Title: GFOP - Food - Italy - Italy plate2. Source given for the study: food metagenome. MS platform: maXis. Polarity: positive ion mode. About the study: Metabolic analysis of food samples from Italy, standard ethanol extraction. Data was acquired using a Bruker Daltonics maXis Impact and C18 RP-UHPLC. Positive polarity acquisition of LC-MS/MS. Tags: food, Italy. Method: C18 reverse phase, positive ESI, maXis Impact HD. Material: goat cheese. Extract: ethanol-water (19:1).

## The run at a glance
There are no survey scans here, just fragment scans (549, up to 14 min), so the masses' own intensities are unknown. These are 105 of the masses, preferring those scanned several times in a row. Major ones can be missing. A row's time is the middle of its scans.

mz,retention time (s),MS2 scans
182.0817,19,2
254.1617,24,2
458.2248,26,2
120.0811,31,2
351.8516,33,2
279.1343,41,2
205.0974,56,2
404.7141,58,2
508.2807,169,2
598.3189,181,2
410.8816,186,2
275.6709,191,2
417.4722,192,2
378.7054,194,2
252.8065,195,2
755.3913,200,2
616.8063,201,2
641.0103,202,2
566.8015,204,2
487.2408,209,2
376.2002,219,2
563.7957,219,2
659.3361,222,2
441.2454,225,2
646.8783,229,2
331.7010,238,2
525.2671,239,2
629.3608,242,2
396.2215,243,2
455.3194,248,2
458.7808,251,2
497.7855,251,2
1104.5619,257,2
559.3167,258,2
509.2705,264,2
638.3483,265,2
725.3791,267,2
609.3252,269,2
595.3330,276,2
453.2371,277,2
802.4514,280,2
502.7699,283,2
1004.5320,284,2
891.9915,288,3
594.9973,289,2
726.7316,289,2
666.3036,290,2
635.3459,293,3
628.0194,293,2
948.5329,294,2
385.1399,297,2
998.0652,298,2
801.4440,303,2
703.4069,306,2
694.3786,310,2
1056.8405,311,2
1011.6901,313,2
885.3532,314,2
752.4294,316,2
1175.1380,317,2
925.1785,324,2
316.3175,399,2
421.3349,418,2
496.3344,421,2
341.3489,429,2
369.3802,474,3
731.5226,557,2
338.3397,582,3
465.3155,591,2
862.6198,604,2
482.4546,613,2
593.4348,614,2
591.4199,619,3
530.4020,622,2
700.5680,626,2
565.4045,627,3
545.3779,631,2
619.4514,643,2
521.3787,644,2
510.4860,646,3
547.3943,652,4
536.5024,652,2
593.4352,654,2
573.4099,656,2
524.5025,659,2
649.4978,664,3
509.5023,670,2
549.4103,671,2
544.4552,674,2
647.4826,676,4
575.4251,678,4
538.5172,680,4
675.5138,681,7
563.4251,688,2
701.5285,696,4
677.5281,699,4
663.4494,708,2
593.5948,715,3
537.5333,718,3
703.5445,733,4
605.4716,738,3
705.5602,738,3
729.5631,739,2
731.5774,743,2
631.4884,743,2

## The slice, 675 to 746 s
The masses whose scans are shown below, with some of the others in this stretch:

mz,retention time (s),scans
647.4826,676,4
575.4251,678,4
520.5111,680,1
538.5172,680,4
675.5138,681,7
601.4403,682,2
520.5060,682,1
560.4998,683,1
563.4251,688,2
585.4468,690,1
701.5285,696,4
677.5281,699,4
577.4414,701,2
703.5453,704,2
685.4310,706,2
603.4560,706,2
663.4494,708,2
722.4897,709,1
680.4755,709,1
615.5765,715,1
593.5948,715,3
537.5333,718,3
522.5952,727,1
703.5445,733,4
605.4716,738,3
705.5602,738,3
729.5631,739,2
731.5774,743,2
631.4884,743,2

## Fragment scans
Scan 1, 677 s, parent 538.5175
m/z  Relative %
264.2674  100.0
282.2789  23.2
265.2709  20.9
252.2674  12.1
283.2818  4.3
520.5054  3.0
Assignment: Likely the lipid Cer 34:1;O2 (C34H67NO3, [M+H]+). This scan alone may not settle the call.
Peaks: 252.2674: C17H34N+; 264.2674: C18H34N+; 282.2789: C18H36NO+

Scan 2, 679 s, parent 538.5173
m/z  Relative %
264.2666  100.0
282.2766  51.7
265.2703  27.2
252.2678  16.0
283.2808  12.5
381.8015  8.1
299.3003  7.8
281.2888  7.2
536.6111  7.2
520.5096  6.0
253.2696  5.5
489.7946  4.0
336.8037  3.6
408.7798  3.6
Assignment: Likely the lipid Cer 34:1;O2 (C34H67NO3, [M+H]+).
Peaks: 252.2678: C17H34N+; 264.2666: C18H34N+; 282.2766: C18H36NO+; 520.5096: C34H66NO2+ (loss of H2O)

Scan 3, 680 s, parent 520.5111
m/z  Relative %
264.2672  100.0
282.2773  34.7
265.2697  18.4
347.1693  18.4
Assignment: Composition C34H66NO2+; not identified further. Class: Sphingolipids.
Peaks: 264.2672: C18H34N+; 282.2773: C18H36NO+

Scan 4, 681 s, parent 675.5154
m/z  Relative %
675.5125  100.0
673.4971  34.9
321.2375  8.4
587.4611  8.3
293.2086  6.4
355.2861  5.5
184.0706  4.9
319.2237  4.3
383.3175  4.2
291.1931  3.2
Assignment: Ion formula probably C39H72NaO7+. This ion alone may not settle the call.
Peaks: 321.2375: C18H34NaO3+; 355.2861: C21H39O4+; 383.3175: C23H43O4+; 675.5125: C39H72NaO7+ (precursor)

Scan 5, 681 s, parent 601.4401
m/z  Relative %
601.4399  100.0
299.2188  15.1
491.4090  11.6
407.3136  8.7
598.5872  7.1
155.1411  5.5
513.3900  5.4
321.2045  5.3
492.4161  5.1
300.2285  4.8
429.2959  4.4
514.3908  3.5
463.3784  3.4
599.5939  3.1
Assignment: Ion formula probably C35H62NaO6+.
Peaks: 155.1411: C10H19O+; 429.2959: C25H42NaO4+ (loss of C10H20O2); 601.4399: C35H62NaO6+ (precursor)

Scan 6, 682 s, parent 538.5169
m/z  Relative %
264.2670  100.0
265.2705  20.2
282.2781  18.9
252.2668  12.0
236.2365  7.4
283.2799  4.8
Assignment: Likely the lipid Cer 34:1;O2 (C34H67NO3, [M+H]+). This scan alone may not settle the call.
Peaks: 236.2365: C16H30N+; 252.2668: C17H34N+; 264.2670: C18H34N+; 282.2781: C18H36NO+

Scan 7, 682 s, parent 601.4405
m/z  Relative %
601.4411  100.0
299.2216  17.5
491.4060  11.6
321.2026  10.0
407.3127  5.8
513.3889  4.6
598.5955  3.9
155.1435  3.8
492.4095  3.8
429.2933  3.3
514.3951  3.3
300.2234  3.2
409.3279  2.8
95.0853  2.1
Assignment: Ion formula probably C35H62NaO6+.
Peaks: 95.0853: C7H11+; 155.1435: C10H19O+; 429.2933: C25H42NaO4+ (loss of C10H20O2); 601.4411: C35H62NaO6+ (precursor)

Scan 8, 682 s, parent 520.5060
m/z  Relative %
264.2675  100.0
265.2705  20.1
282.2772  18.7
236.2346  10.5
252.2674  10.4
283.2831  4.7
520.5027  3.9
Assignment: Appears at about the same time as scan 1, and together they fit one molecule, C34H67NO3, as [M+H]+ there and [M+H-H2O]+ here. Likely the lipid Cer 34:1;O2 (C34H67NO3, [M+H-H2O]+).
Peaks: 236.2346: C16H30N+; 252.2674: C17H34N+; 264.2675: C18H34N+; 282.2772: C18H36NO+; 520.5027: C34H66NO2+ (precursor)

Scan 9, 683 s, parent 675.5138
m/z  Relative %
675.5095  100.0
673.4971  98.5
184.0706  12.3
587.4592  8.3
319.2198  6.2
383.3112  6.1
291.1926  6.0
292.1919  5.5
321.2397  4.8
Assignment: Ion formula probably C39H72NaO7+. This scan alone may not settle the call.

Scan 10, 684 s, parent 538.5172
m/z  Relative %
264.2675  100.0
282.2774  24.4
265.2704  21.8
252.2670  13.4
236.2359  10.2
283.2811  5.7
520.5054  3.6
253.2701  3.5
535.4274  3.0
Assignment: Likely the lipid Cer 34:1;O2 (C34H67NO3, [M+H]+). This scan alone may not settle the call.
Peaks: 236.2359: C16H30N+; 252.2670: C17H34N+; 264.2675: C18H34N+; 282.2774: C18H36NO+

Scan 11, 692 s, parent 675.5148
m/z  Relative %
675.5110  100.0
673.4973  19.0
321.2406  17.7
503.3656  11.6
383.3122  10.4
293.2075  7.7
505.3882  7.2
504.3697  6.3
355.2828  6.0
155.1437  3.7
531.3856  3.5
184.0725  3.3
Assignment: Ion formula probably C39H72NaO7+. This scan alone may not settle the call.
Peaks: 155.1437: C10H19O+; 503.3656: C29H52NaO5+ (loss of C10H20O2); 675.5110: C39H72NaO7+ (precursor)

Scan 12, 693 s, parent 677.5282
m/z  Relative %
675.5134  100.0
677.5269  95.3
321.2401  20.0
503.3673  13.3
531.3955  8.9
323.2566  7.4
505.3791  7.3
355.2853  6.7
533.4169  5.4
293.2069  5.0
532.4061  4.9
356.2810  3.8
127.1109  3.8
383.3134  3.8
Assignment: Ion formula probably C39H74NaO7+. This ion alone may not settle the call.

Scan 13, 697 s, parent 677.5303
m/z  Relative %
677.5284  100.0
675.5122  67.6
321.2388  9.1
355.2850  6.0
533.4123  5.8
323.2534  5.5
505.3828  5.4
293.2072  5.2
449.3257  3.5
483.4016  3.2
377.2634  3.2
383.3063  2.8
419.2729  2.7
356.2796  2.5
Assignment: Ion formula probably C39H74NaO7+.

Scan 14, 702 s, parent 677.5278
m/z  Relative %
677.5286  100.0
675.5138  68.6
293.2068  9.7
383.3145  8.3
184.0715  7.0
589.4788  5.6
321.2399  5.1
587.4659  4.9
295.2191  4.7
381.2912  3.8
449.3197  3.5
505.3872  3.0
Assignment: Ion formula probably C39H74NaO7+.

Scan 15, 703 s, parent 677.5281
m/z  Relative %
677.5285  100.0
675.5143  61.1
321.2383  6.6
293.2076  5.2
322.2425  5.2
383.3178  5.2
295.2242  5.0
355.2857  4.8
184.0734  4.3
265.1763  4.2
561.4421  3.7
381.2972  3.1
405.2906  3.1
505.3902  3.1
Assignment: Ion formula probably C39H74NaO7+.

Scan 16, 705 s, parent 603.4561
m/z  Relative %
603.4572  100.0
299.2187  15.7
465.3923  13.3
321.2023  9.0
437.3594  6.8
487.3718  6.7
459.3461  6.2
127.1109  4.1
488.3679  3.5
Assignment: Ion formula probably C35H64NaO6+.
Peaks: 127.1109: C8H15O+; 459.3461: C27H48NaO4+ (loss of C8H16O2); 487.3718: C29H52NaO4+ (loss of C6H12O2); 603.4572: C35H64NaO6+ (precursor)

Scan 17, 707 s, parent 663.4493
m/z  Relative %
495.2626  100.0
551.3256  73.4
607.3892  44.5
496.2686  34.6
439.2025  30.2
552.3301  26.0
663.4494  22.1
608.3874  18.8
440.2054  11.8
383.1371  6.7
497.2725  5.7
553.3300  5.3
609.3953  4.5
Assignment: Likely Tris(2,4-di-tert-butylphenyl)phosphate, CC(C)(C)c1ccc(OP(=O)(Oc2ccc(C(C)(C)C)cc2C(C)(C)C)Oc2ccc(C(C)(C)C)cc2C(C)(C)C)c(C(C)(C)C)c1 (C42H63O4P, [M+H]+). Class: Organic phosphoric acids and derivatives.
Peaks: 383.1371: C22H24O4P+; 439.2025: C26H32O4P+; 495.2626: C30H40O4P+ (loss of C12H24); 551.3256: C34H48O4P+ (loss of C8H16); 607.3892: C38H56O4P+ (loss of C4H8); 663.4494: C42H64O4P+ (precursor)
Chance of each structure for C42H63O4P [M+H]+: Tris(2,4-di-tert-butylphenyl)phosphate, CC(C)(C)c1ccc(OP(=O)(Oc2ccc(C(C)(C)C)cc2C(C)(C)C)Oc2ccc(C(C)(C)C)cc2C(C)(C)C)c(C(C)(C)C)c1, p=0.84; none of these, p=0.16

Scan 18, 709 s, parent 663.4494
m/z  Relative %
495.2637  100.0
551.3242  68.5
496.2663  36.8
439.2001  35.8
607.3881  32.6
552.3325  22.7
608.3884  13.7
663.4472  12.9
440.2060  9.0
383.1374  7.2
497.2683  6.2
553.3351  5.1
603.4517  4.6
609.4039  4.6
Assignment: Likely Tris(2,4-di-tert-butylphenyl)phosphate, CC(C)(C)c1ccc(OP(=O)(Oc2ccc(C(C)(C)C)cc2C(C)(C)C)Oc2ccc(C(C)(C)C)cc2C(C)(C)C)c(C(C)(C)C)c1 (C42H63O4P, [M+H]+). Class: Organic phosphoric acids and derivatives.
Peaks: 383.1374: C22H24O4P+; 439.2001: C26H32O4P+; 495.2637: C30H40O4P+ (loss of C12H24); 551.3242: C34H48O4P+ (loss of C8H16); 607.3881: C38H56O4P+ (loss of C4H8); 609.4039: C38H58O4P+ (loss of C4H6); 663.4472: C42H64O4P+ (precursor)
Chance of each structure for C42H63O4P [M+H]+: Tris(2,4-di-tert-butylphenyl)phosphate, CC(C)(C)c1ccc(OP(=O)(Oc2ccc(C(C)(C)C)cc2C(C)(C)C)Oc2ccc(C(C)(C)C)cc2C(C)(C)C)c(C(C)(C)C)c1, p=0.84; none of these, p=0.16

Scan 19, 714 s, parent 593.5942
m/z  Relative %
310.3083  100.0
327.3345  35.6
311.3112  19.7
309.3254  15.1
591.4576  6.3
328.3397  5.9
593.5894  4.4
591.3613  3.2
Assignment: [M+H]+ of C38H76N2O2; probably CCCCCCCCCCCCCCCCCC(=O)NCCNC(=O)CCCCCCCCCCCCCCCCC or a near isomer. Class: Fatty Acyls.
Peaks: 309.3254: C20H41N2+; 310.3083: C20H40NO+; 327.3345: C20H43N2O+

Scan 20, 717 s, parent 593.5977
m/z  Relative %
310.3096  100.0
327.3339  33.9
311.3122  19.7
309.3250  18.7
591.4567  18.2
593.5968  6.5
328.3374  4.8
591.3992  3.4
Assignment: [M+H]+ of C38H76N2O2; probably CCCCCCCCCCCCCCCCCC(=O)NCCNC(=O)CCCCCCCCCCCCCCCCC or a near isomer. Class: Fatty Acyls.
Peaks: 309.3250: C20H41N2+; 310.3096: C20H40NO+; 327.3339: C20H43N2O+; 593.5968: C38H77N2O2+ (precursor)

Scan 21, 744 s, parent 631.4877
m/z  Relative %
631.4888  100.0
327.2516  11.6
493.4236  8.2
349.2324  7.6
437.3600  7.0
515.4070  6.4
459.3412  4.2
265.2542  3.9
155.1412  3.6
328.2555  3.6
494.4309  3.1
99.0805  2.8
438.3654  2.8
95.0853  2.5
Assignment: Ion formula probably C37H68NaO6+.
Peaks: 95.0853: C7H11+; 99.0805: C6H11O+; 155.1412: C10H19O+; 265.2542: C18H33O+; 349.2324: C19H34NaO4+; 459.3412: C27H48NaO4+ (loss of C10H20O2); 515.4070: C31H56NaO4+ (loss of C6H12O2); 631.4888: C37H68NaO6+ (precursor)

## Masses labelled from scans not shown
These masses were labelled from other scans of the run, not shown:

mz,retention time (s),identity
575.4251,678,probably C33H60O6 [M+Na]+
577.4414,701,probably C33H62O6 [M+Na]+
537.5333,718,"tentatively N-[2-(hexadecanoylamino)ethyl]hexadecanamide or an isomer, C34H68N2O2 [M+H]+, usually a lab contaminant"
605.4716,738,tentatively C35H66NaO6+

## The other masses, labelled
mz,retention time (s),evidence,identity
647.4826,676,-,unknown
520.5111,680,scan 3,C34H66NO2+
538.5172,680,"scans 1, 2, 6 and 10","likely Cer 34:1;O2, C34H67NO3 [M+H]+"
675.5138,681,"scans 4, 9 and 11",tentatively C39H72NaO7+
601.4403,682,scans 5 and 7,tentatively C35H62NaO6+
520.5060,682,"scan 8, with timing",probably [M+H-H2O]+ of the molecule that gives 538.5172 (likely Cer 34:1;O2)
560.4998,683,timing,probably [M+Na]+ of the molecule that gives 538.5172 (likely Cer 34:1;O2)
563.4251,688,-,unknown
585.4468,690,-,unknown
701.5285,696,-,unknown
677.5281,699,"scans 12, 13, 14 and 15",tentatively C39H74NaO7+
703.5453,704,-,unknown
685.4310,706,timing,"probably [M+Na]+ of the molecule that gives 663.4494 (likely Tris(2,4-di-tert-butylphenyl)phosphate), usually a lab contaminant"
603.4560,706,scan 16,tentatively C35H64NaO6+
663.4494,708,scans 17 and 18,"likely Tris(2,4-di-tert-butylphenyl)phosphate, C42H63O4P [M+H]+, usually a lab contaminant"
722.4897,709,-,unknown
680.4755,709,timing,"probably [M+NH4]+ of the molecule that gives 663.4494 (likely Tris(2,4-di-tert-butylphenyl)phosphate), usually a lab contaminant"
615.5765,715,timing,"probably [M+Na]+ of the molecule that gives 593.5948 (C38H76N2O2), usually a lab contaminant"
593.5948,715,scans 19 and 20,"likely CCCCCCCCCCCCCCCCCC(=O)NCCNC(=O)CCCCCCCCCCCCCCCCC or an isomer, C38H76N2O2 [M+H]+, usually a lab contaminant"
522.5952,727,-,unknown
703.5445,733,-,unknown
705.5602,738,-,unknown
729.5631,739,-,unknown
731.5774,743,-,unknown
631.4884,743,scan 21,tentatively C37H68NaO6+

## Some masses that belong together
- At 680 s, 3 masses probably come from one molecule, likely Cer 34:1;O2 (C34H67NO3): 538.5172 [M+H]+, 560.4998 [M+Na]+ and 520.5060 [M+H-H2O]+.
- At 708 s, 3 masses probably come from one molecule, likely Tris(2,4-di-tert-butylphenyl)phosphate (C42H63O4P), usually a lab contaminant: 663.4494 [M+H]+, 685.4310 [M+Na]+ and 680.4755 [M+NH4]+.
- At 715 s, 2 masses probably come from one molecule, likely CCCCCCCCCCCCCCCCCC(=O)NCCNC(=O)CCCCCCCCCCCCCCCCC or an isomer (C38H76N2O2), usually a lab contaminant: 593.5948 [M+H]+ and 615.5765 [M+Na]+.